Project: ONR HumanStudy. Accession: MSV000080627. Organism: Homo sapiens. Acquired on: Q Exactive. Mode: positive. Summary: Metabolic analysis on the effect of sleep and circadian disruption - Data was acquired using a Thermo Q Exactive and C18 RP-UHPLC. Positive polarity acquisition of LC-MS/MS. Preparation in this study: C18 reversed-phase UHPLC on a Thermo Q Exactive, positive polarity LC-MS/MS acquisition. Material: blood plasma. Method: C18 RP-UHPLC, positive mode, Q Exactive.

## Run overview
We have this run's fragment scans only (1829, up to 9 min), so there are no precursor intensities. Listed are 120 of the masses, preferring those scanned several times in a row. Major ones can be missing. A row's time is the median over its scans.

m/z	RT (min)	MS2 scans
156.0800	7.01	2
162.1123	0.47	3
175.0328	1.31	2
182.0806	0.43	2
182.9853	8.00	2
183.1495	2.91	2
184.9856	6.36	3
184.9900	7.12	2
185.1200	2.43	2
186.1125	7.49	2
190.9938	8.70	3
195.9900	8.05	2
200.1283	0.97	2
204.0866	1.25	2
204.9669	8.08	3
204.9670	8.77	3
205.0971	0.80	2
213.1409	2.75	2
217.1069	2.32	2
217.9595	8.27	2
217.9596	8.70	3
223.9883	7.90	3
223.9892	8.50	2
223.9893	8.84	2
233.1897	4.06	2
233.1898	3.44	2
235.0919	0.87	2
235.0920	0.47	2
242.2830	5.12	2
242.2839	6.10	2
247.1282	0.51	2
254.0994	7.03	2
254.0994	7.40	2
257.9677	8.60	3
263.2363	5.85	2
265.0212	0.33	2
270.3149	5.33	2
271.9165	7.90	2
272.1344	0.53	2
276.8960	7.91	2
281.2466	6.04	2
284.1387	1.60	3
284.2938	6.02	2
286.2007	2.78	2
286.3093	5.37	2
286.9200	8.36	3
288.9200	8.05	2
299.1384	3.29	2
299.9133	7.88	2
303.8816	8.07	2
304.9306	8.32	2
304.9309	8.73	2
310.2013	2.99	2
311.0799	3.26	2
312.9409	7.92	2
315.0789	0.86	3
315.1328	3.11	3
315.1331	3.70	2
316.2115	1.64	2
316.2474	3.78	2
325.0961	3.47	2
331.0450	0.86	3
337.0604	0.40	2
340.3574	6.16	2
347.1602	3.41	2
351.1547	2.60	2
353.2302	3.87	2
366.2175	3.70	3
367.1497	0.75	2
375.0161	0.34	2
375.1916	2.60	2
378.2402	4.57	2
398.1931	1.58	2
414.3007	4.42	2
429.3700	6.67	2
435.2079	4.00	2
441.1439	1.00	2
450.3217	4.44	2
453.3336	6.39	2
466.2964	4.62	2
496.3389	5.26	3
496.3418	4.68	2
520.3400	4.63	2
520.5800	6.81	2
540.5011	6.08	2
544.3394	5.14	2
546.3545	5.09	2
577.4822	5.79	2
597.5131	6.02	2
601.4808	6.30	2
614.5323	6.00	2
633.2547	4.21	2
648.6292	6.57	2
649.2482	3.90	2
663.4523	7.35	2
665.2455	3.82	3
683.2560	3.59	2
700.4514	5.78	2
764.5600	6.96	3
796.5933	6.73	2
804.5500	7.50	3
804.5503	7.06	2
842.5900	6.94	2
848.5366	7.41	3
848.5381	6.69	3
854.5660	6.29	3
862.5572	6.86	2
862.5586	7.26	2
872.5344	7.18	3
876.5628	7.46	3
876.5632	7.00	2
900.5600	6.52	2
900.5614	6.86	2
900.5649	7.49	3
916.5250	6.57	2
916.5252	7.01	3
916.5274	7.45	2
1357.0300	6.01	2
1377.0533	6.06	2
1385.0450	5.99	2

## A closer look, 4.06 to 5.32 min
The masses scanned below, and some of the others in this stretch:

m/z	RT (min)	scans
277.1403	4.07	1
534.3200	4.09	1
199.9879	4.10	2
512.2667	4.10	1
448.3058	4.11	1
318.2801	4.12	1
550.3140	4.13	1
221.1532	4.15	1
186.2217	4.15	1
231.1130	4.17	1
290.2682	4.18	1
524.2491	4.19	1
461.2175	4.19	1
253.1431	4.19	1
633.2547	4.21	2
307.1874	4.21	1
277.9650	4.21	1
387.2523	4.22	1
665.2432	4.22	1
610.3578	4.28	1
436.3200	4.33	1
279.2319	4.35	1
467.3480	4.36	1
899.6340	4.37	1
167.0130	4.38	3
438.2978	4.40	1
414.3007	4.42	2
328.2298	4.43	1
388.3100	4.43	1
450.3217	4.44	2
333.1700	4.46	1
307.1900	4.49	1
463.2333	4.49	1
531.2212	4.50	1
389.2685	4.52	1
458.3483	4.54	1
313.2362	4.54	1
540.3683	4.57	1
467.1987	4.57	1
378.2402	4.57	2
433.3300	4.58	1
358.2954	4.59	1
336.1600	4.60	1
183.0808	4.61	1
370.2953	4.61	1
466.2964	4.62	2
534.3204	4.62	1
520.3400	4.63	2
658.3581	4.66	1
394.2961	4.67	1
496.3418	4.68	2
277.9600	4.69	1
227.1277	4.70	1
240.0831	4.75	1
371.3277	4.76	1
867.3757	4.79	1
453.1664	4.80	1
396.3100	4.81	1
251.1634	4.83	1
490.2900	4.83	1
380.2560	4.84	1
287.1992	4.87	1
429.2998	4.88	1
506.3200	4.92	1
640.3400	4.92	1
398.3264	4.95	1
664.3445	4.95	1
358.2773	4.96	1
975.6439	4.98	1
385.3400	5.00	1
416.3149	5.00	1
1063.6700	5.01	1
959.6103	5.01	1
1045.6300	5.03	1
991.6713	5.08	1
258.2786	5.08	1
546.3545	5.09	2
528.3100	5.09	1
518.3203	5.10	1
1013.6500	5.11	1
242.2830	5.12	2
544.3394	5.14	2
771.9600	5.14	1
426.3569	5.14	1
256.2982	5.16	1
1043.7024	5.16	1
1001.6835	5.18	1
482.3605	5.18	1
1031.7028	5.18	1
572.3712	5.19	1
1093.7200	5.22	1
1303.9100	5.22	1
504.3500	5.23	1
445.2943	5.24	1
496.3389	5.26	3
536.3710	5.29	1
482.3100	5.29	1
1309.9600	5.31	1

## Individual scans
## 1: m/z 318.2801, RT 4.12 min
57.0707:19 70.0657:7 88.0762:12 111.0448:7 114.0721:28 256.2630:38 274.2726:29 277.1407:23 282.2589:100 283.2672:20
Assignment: Mass differences fit 2 H2O to 282.2589. Small ions: 111.0448 C6H7O2+, 88.0762 C4H10NO+, 70.0657 C4H8N+, 57.0707 C4H9+.

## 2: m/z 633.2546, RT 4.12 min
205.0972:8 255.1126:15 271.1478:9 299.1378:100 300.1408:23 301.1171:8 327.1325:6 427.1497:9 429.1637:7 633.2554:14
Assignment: Fragments: 299.1378 C17H19N2O3+, 271.1478 C21H19+, 255.1126 C15H15N2O2+. Best ion formula, uncertain: C33H37N4O9+.

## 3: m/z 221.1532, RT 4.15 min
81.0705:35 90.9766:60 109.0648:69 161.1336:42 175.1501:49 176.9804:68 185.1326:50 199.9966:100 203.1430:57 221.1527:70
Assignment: Mass differences fit H2O to 203.1430, 2 H2O to 185.1326. Small ions: 81.0705 C6H9+.

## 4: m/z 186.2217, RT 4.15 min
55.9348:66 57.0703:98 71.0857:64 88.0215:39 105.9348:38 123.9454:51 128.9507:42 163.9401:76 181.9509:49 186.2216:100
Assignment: Assigned ions: 71.0857 C5H11+, 57.0703 C4H9+. Composition C12H28N+; not identified further. Some main peaks are unassigned, so the spectrum may be mixed.

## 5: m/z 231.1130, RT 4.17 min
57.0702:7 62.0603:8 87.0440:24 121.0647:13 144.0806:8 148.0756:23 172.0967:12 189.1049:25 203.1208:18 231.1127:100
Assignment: Peaks explained: 148.0756 C9H10NO+, 144.0806 C10H10N+, 121.0647 C8H9O+, 87.0440 C4H7O2+, 62.0603 C2H8NO+, 57.0702 C4H9+. Best ion formula, uncertain: C13H15N2O2+.

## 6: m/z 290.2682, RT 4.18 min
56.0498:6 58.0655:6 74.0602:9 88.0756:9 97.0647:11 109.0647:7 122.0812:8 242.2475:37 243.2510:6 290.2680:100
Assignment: Fragment formulas: 242.2475 C15H32NO+, 97.0647 C6H9O+. C16H36NO3+; most likely C16H35NO3 as [M+H]+. No structure assigned. Likely class: Organonitrogen compounds.
Structure candidates for C16H35NO3 [M+H]+, most likely first: N,N-bis(2-hydroxyethyl)dodecan-1-amine oxide, CCCCCCCCCCCC[N+]([O-])(CCO)CCO, p=49% | not listed, p=51%

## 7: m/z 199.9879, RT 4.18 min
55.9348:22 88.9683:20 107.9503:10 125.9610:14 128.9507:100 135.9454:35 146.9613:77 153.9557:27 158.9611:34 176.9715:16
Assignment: Reads as inorganic or metal-containing ion.

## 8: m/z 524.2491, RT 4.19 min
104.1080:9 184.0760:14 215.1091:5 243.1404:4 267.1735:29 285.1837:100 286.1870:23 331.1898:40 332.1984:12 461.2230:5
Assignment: Assigned product ions: 331.1898 C20H27O4+, 285.1837 C19H25O2+, 267.1735 C19H23O+. C26H38NO10+; most likely C26H34O10 as [M+NH4]+. No structure assigned.

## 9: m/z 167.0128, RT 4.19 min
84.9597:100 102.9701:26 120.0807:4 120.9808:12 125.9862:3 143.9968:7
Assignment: Reads as inorganic or metal-containing ion.

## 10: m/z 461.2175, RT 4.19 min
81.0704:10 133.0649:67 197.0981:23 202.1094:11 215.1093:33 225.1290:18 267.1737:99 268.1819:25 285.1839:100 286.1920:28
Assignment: C25H33O8+; most likely C25H32O8 as [M+H]+. No structure assigned.

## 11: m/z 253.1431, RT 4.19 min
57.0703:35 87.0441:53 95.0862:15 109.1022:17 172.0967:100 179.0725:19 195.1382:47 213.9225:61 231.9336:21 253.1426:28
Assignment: Composition C14H21O4+; not identified further. A better scan would help confirm this.

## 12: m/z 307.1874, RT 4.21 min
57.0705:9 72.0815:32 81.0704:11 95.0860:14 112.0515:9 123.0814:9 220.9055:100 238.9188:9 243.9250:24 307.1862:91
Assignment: Best ion formula, uncertain: C16H28NaO4+. The call may need more than this one scan. Some main peaks are unassigned, so the spectrum may be mixed.

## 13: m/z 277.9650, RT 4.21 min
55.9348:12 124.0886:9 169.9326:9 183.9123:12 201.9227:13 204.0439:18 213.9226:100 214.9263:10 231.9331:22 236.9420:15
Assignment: Reads as inorganic or metal-containing ion.

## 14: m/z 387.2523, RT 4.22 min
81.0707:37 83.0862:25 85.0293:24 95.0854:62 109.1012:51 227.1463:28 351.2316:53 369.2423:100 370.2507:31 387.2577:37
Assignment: Fragment formulas: 369.2423 C24H33O3+, 351.2316 C24H31O2+, 95.0854 C7H11+. Composition C24H35O4+; not identified further.

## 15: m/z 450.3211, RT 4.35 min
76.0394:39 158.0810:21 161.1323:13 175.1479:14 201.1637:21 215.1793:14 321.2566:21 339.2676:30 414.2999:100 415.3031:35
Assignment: Fragments: 414.2999 C26H40NO3+, 339.2676 C24H35O+, 76.0394 C2H6NO2+. Glycoursodeoxycholic acid, C26H43NO5, [M+H]+, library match (level 2). SMILES OC1CC2CC(O)CCC2(C)C2CCC3(C)C(C(C)CCC(=O)NCC(=O)O)CCC3C12. (Steroids and steroid derivatives)

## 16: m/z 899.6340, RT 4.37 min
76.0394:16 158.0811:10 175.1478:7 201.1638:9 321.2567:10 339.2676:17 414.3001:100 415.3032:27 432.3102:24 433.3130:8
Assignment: Appears at about the same time as scan 15, and the two masses fit one molecule, C26H43NO5, as [M+H]+ there and [2M+H]+ here. So this ion is probably C52H87N2O10+.

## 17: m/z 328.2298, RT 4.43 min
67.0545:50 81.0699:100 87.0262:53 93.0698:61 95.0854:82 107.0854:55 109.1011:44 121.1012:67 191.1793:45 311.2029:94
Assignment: Peaks explained: 311.2029 C18H31O2S+, 121.1012 C9H13+, 95.0854 C7H11+, 81.0699 C6H9+. Composition C18H34NO2S+; not identified further.

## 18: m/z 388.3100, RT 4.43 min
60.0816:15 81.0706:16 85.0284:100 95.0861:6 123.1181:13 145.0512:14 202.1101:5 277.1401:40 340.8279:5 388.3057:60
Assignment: Small ions: 95.0861 C7H11+, 85.0284 C4H5O2+, 81.0706 C6H9+, 60.0816 C3H10N+. Often a marker: 85.0284 (the acylcarnitine marker); isomers are possible.

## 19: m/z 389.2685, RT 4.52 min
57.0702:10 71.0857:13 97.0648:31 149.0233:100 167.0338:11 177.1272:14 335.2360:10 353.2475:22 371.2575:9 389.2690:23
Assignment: Assigned ions: 353.2475 C24H33O2+, 177.1272 C12H17O+, 167.0338 C8H7O4+, 149.0233 C8H5O3+, 97.0648 C6H9O+, 71.0857 C5H11+. Composition C24H37O4+; not identified further. Likely class: Steroids and steroid derivatives.

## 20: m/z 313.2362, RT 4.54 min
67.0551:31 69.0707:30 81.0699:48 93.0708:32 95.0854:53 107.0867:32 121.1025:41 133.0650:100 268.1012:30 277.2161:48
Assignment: Fragment formulas: 277.2161 C18H29O2+, 133.0650 C9H9O+, 95.0854 C7H11+, 93.0708 C7H9+, 81.0699 C6H9+, 67.0551 C5H7+. Composition C18H33O4+; not identified further.

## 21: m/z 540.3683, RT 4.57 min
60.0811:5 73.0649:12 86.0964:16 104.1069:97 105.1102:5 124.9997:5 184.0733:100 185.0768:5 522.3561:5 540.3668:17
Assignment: Peaks explained: 522.3561 C26H53NO7P+, 184.0733 C5H15NO4P+, 124.9997 C2H6O4P+, 104.1069 C5H14NO+, 86.0964 C5H12N+, 73.0649 C4H9O+. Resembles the [M+H]+ spectrum of LPC 18:1 (m/z 522.3554); the precursor differs by +H2O. 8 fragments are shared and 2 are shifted. That gives C26H55NO8P+. Probably water added: a hydrated form, or a less dehydrated ion of the same compound; the site is not known.

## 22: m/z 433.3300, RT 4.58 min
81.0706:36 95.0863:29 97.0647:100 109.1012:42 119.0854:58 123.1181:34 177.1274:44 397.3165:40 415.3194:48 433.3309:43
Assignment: Fragment formulas: 415.3194 C27H43O3+, 119.0854 C9H11+, 97.0647 C6H9O+. Composition C27H45O4+; not identified further. Likely class: Steroids and steroid derivatives.

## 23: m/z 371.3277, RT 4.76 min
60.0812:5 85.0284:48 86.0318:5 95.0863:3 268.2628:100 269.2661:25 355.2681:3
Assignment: Peaks explained: 268.2628 C17H34NO+, 95.0863 C7H11+. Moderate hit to Myristamidopropyl betaine, CCCCCCCCCCCCCC(=O)NCCC[N+](C)(C)CC(=O)O; C21H43N2O3 as [M]+. The formula is firmer than the structure. Chain, branch and double-bond positions are not determined.

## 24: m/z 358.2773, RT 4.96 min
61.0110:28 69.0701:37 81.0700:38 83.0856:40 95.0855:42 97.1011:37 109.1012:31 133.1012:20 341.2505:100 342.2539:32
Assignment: C20H40NO2S+ fits the precursor's mass; [M+H]+ of C20H39NO2S. Structure not assigned.

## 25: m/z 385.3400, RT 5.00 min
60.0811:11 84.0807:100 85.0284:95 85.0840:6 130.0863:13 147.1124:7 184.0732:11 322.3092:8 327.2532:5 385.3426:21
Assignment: Composition C22H45N2O3+; not identified further. Likely class: Carboxylic acids and derivatives.
Structure candidates for C22H44N2O3 [M+H]+, most likely first: 2-amino-6-(hexadecanoylamino)hexanoic acid, CCCCCCCCCCCCCCCC(=O)NCCCCC(N)C(=O)O, p=7% | Lys-C16:0, CCCCCCCCCCCCCCCC(=O)NC(CCCCN)C(=O)O, p=3% | not listed, p=90%

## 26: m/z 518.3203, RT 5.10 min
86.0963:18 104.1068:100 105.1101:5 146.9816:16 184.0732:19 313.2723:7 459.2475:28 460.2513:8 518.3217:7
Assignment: Losses: C3H9N (trimethylamine) to 459.2475. Characteristic ions: 104.1068 choline. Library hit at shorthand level: LPC 16:0 | C24H50NO7P | [M+Na]+. Belongs to lysophosphatidylcholine.

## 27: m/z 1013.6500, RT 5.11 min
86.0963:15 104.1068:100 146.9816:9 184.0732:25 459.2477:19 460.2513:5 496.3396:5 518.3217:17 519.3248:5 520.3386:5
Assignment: Elutes with scan 26, and the two masses fit one molecule, C24H50NO7P, as [M+Na]+ there and [2M+Na]+ here. That would make the ion C48H100N2NaO14P2+.

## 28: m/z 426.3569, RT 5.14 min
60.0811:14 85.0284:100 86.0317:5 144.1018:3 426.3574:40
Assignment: Peaks explained: 85.0284 C4H5O2+, 60.0811 C3H10N+. Composition C25H48NO4+; not identified further. Likely class: Fatty Acyls.

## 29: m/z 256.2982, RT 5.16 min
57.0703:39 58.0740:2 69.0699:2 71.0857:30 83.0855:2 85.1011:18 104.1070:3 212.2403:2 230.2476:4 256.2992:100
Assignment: Assigned product ions: 71.0857 C5H11+, 57.0703 C4H9+. Composition C17H38N+; not identified further. Likely class: Organonitrogen compounds.

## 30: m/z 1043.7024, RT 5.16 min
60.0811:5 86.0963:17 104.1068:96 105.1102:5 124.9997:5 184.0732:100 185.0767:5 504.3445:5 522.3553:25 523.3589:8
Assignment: Composition C52H105N2O14P2+; not identified further. Likely class: Glycerophospholipids.

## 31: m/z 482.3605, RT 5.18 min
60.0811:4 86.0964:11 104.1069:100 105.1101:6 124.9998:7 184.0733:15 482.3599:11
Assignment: Marker ions: 184.0733 phosphocholine head group, 104.1069 choline. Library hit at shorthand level: LPC O-16:0 | C24H52NO6P | [M+H]+. The spectrum gives chain length, not branching or attachment site. Compound class: ether lysophosphatidylcholine.

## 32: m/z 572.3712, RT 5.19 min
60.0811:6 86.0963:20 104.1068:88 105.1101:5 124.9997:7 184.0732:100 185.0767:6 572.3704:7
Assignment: Assigned ions: 184.0732 C5H15NO4P+, 124.9997 C2H6O4P+, 104.1068 C5H14NO+, 86.0963 C5H12N+, 60.0811 C3H10N+. lysophosphatidylcholine; LPC 22:4; C30H54NO7P; [M+H]+.

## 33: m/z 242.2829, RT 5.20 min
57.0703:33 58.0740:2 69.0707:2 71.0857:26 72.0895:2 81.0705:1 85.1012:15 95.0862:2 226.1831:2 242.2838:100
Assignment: Assigned product ions: 71.0857 C5H11+, 57.0703 C4H9+. Composition C16H36N+; not identified further. Likely class: Organonitrogen compounds.

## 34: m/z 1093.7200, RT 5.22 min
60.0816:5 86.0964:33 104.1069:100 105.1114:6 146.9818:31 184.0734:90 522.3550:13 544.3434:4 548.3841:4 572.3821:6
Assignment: [2M+Na]+ of LPC 19:1, C27H54NO7P. This ion alone may not settle the call.

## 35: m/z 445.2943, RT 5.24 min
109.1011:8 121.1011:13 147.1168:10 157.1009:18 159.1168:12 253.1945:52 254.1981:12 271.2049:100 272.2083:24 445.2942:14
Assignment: Peaks explained: 271.2049 C19H27O+, 253.1945 C19H25+, 157.1009 C12H13+. C27H41O5+; most likely C27H40O5 as [M+H]+. No structure assigned. Likely class: Steroids and steroid derivatives.

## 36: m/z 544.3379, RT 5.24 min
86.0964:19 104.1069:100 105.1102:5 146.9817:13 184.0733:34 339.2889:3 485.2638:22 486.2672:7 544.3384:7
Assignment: Fragments: 485.2638 C23H43NaO7P+, 104.1069 C5H14NO+. [M+Na]+ of C26H52NO7P. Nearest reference: LPC 18:1; the fit is partial. Class: lysophosphatidylcholine.

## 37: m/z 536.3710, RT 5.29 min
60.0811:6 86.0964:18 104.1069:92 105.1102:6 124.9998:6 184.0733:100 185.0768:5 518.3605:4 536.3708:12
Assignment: Comes out with scan 34, and together they fit one molecule, C27H54NO7P, as [2M+Na]+ there and [M+H]+ here. Fragment formulas: 184.0733 C5H15NO4P+, 104.1069 C5H14NO+, 86.0964 C5H12N+. LPC 19:1, C27H54NO7P, [M+H]+; lysophosphatidylcholine by its class-specific fragments. The chain is known only by its carbons and double bonds.

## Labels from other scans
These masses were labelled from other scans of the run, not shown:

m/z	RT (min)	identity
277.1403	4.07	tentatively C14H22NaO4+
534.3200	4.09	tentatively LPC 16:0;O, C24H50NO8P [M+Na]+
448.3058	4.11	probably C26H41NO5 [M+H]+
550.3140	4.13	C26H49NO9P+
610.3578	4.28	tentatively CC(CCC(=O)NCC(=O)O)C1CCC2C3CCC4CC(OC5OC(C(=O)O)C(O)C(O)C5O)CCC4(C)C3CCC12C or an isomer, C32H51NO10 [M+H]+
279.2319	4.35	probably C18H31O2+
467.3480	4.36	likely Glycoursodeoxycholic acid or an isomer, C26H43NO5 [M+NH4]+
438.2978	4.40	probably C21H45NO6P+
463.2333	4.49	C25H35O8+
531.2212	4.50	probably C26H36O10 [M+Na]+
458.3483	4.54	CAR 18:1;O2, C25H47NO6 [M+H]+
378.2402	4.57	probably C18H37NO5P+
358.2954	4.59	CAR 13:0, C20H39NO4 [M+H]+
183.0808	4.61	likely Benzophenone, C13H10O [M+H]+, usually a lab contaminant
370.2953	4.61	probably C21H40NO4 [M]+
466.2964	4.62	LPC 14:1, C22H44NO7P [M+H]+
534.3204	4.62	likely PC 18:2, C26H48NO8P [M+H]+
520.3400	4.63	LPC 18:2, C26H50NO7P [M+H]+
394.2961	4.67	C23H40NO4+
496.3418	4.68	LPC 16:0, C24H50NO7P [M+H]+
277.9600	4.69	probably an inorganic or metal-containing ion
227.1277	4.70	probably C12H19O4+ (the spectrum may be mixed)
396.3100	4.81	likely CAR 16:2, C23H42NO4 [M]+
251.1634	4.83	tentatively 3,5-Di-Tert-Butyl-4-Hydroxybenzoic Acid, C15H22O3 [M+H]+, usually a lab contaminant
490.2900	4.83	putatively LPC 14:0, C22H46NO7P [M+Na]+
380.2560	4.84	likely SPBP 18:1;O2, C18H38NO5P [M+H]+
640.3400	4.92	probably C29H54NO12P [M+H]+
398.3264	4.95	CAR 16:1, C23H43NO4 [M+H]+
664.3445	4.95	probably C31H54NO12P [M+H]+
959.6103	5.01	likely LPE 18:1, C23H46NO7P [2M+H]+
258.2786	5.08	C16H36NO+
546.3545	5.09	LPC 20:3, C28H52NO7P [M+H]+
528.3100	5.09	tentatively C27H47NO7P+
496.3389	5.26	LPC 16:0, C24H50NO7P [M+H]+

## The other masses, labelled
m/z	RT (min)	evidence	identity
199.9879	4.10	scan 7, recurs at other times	probably an inorganic or metal-containing ion (perhaps background, or a peak's tail)
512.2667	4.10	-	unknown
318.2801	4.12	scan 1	unknown
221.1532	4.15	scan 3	unknown
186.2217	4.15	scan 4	probably C12H28N+ (the spectrum may be mixed)
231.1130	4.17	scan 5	tentatively C13H15N2O2+
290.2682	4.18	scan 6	probably C16H35NO3 [M+H]+
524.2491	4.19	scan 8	probably C26H34O10 [M+NH4]+
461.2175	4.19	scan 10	probably C25H32O8 [M+H]+
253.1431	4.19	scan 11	probably C14H21O4+
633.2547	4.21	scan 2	tentatively C33H37N4O9+
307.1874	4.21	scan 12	tentatively C16H28NaO4+ (the spectrum may be mixed)
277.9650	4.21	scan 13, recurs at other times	probably an inorganic or metal-containing ion (perhaps background, or a peak's tail)
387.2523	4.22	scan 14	C24H35O4+
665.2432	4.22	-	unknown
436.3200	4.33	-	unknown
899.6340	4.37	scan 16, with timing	probably [2M+H]+ of the molecule that gives 450.3217 (putatively Glycoursodeoxycholic acid)
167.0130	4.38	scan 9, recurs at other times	probably an inorganic or metal-containing ion (perhaps background, or a peak's tail)
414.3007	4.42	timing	probably [M+H-2H2O]+ of the molecule that gives 450.3217 (putatively Glycoursodeoxycholic acid)
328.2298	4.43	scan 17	C18H34NO2S+
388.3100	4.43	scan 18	unknown
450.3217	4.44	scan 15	putatively Glycoursodeoxycholic acid, C26H43NO5 [M+H]+
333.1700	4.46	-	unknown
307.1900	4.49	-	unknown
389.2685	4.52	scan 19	C24H37O4+
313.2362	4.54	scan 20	C18H33O4+
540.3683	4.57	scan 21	C26H55NO8P+
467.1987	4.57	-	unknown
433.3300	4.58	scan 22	C27H45O4+
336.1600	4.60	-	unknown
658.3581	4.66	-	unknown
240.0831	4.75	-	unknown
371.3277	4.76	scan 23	tentatively Myristamidopropyl betaine or an isomer, C21H43N2O3 [M]+, usually a lab contaminant
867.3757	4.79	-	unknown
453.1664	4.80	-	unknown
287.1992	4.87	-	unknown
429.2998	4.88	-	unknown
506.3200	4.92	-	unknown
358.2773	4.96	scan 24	probably C20H39NO2S [M+H]+
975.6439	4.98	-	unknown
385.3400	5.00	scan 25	C22H45N2O3+
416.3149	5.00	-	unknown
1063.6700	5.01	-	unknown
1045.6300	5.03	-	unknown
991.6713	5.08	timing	probably [2M+H]+ of the molecule that gives 518.3203 (putatively LPC 16:0)
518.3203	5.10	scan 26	putatively LPC 16:0, C24H50NO7P [M+Na]+
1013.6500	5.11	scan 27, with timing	probably [2M+Na]+ of the molecule that gives 518.3203 (putatively LPC 16:0)
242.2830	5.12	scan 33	C16H36N+
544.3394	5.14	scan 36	tentatively LPC 18:1 or an isomer, C26H52NO7P [M+Na]+
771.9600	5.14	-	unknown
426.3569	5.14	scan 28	C25H48NO4+
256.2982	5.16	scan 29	C17H38N+
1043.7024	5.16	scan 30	C52H105N2O14P2+
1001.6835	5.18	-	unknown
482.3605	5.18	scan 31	putatively LPC O-16:0, C24H52NO6P [M+H]+
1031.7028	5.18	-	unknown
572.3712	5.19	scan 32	LPC 22:4, C30H54NO7P [M+H]+
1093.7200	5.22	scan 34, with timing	probably [2M+Na]+ of the molecule that gives 536.3710 (LPC 19:1)
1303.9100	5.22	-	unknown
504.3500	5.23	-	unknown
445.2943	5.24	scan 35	probably C27H40O5 [M+H]+
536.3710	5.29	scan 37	LPC 19:1, C27H54NO7P [M+H]+
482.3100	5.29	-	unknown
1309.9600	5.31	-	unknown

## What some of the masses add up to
- At 4.44 min, 3 masses probably come from one molecule, putatively Glycoursodeoxycholic acid (C26H43NO5): 450.3217 [M+H]+, 414.3007 [M+H-2H2O]+ and 899.6340 [2M+H]+.
- At 5.10 min, 3 masses probably come from one molecule, putatively LPC 16:0 (C24H50NO7P): 518.3203 [M+Na]+, 991.6713 [2M+H]+ and 1013.6500 [2M+Na]+.
- At 5.29 min, 2 masses probably come from one molecule, LPC 19:1 (C27H54NO7P): 536.3710 [M+H]+ and 1093.7200 [2M+Na]+.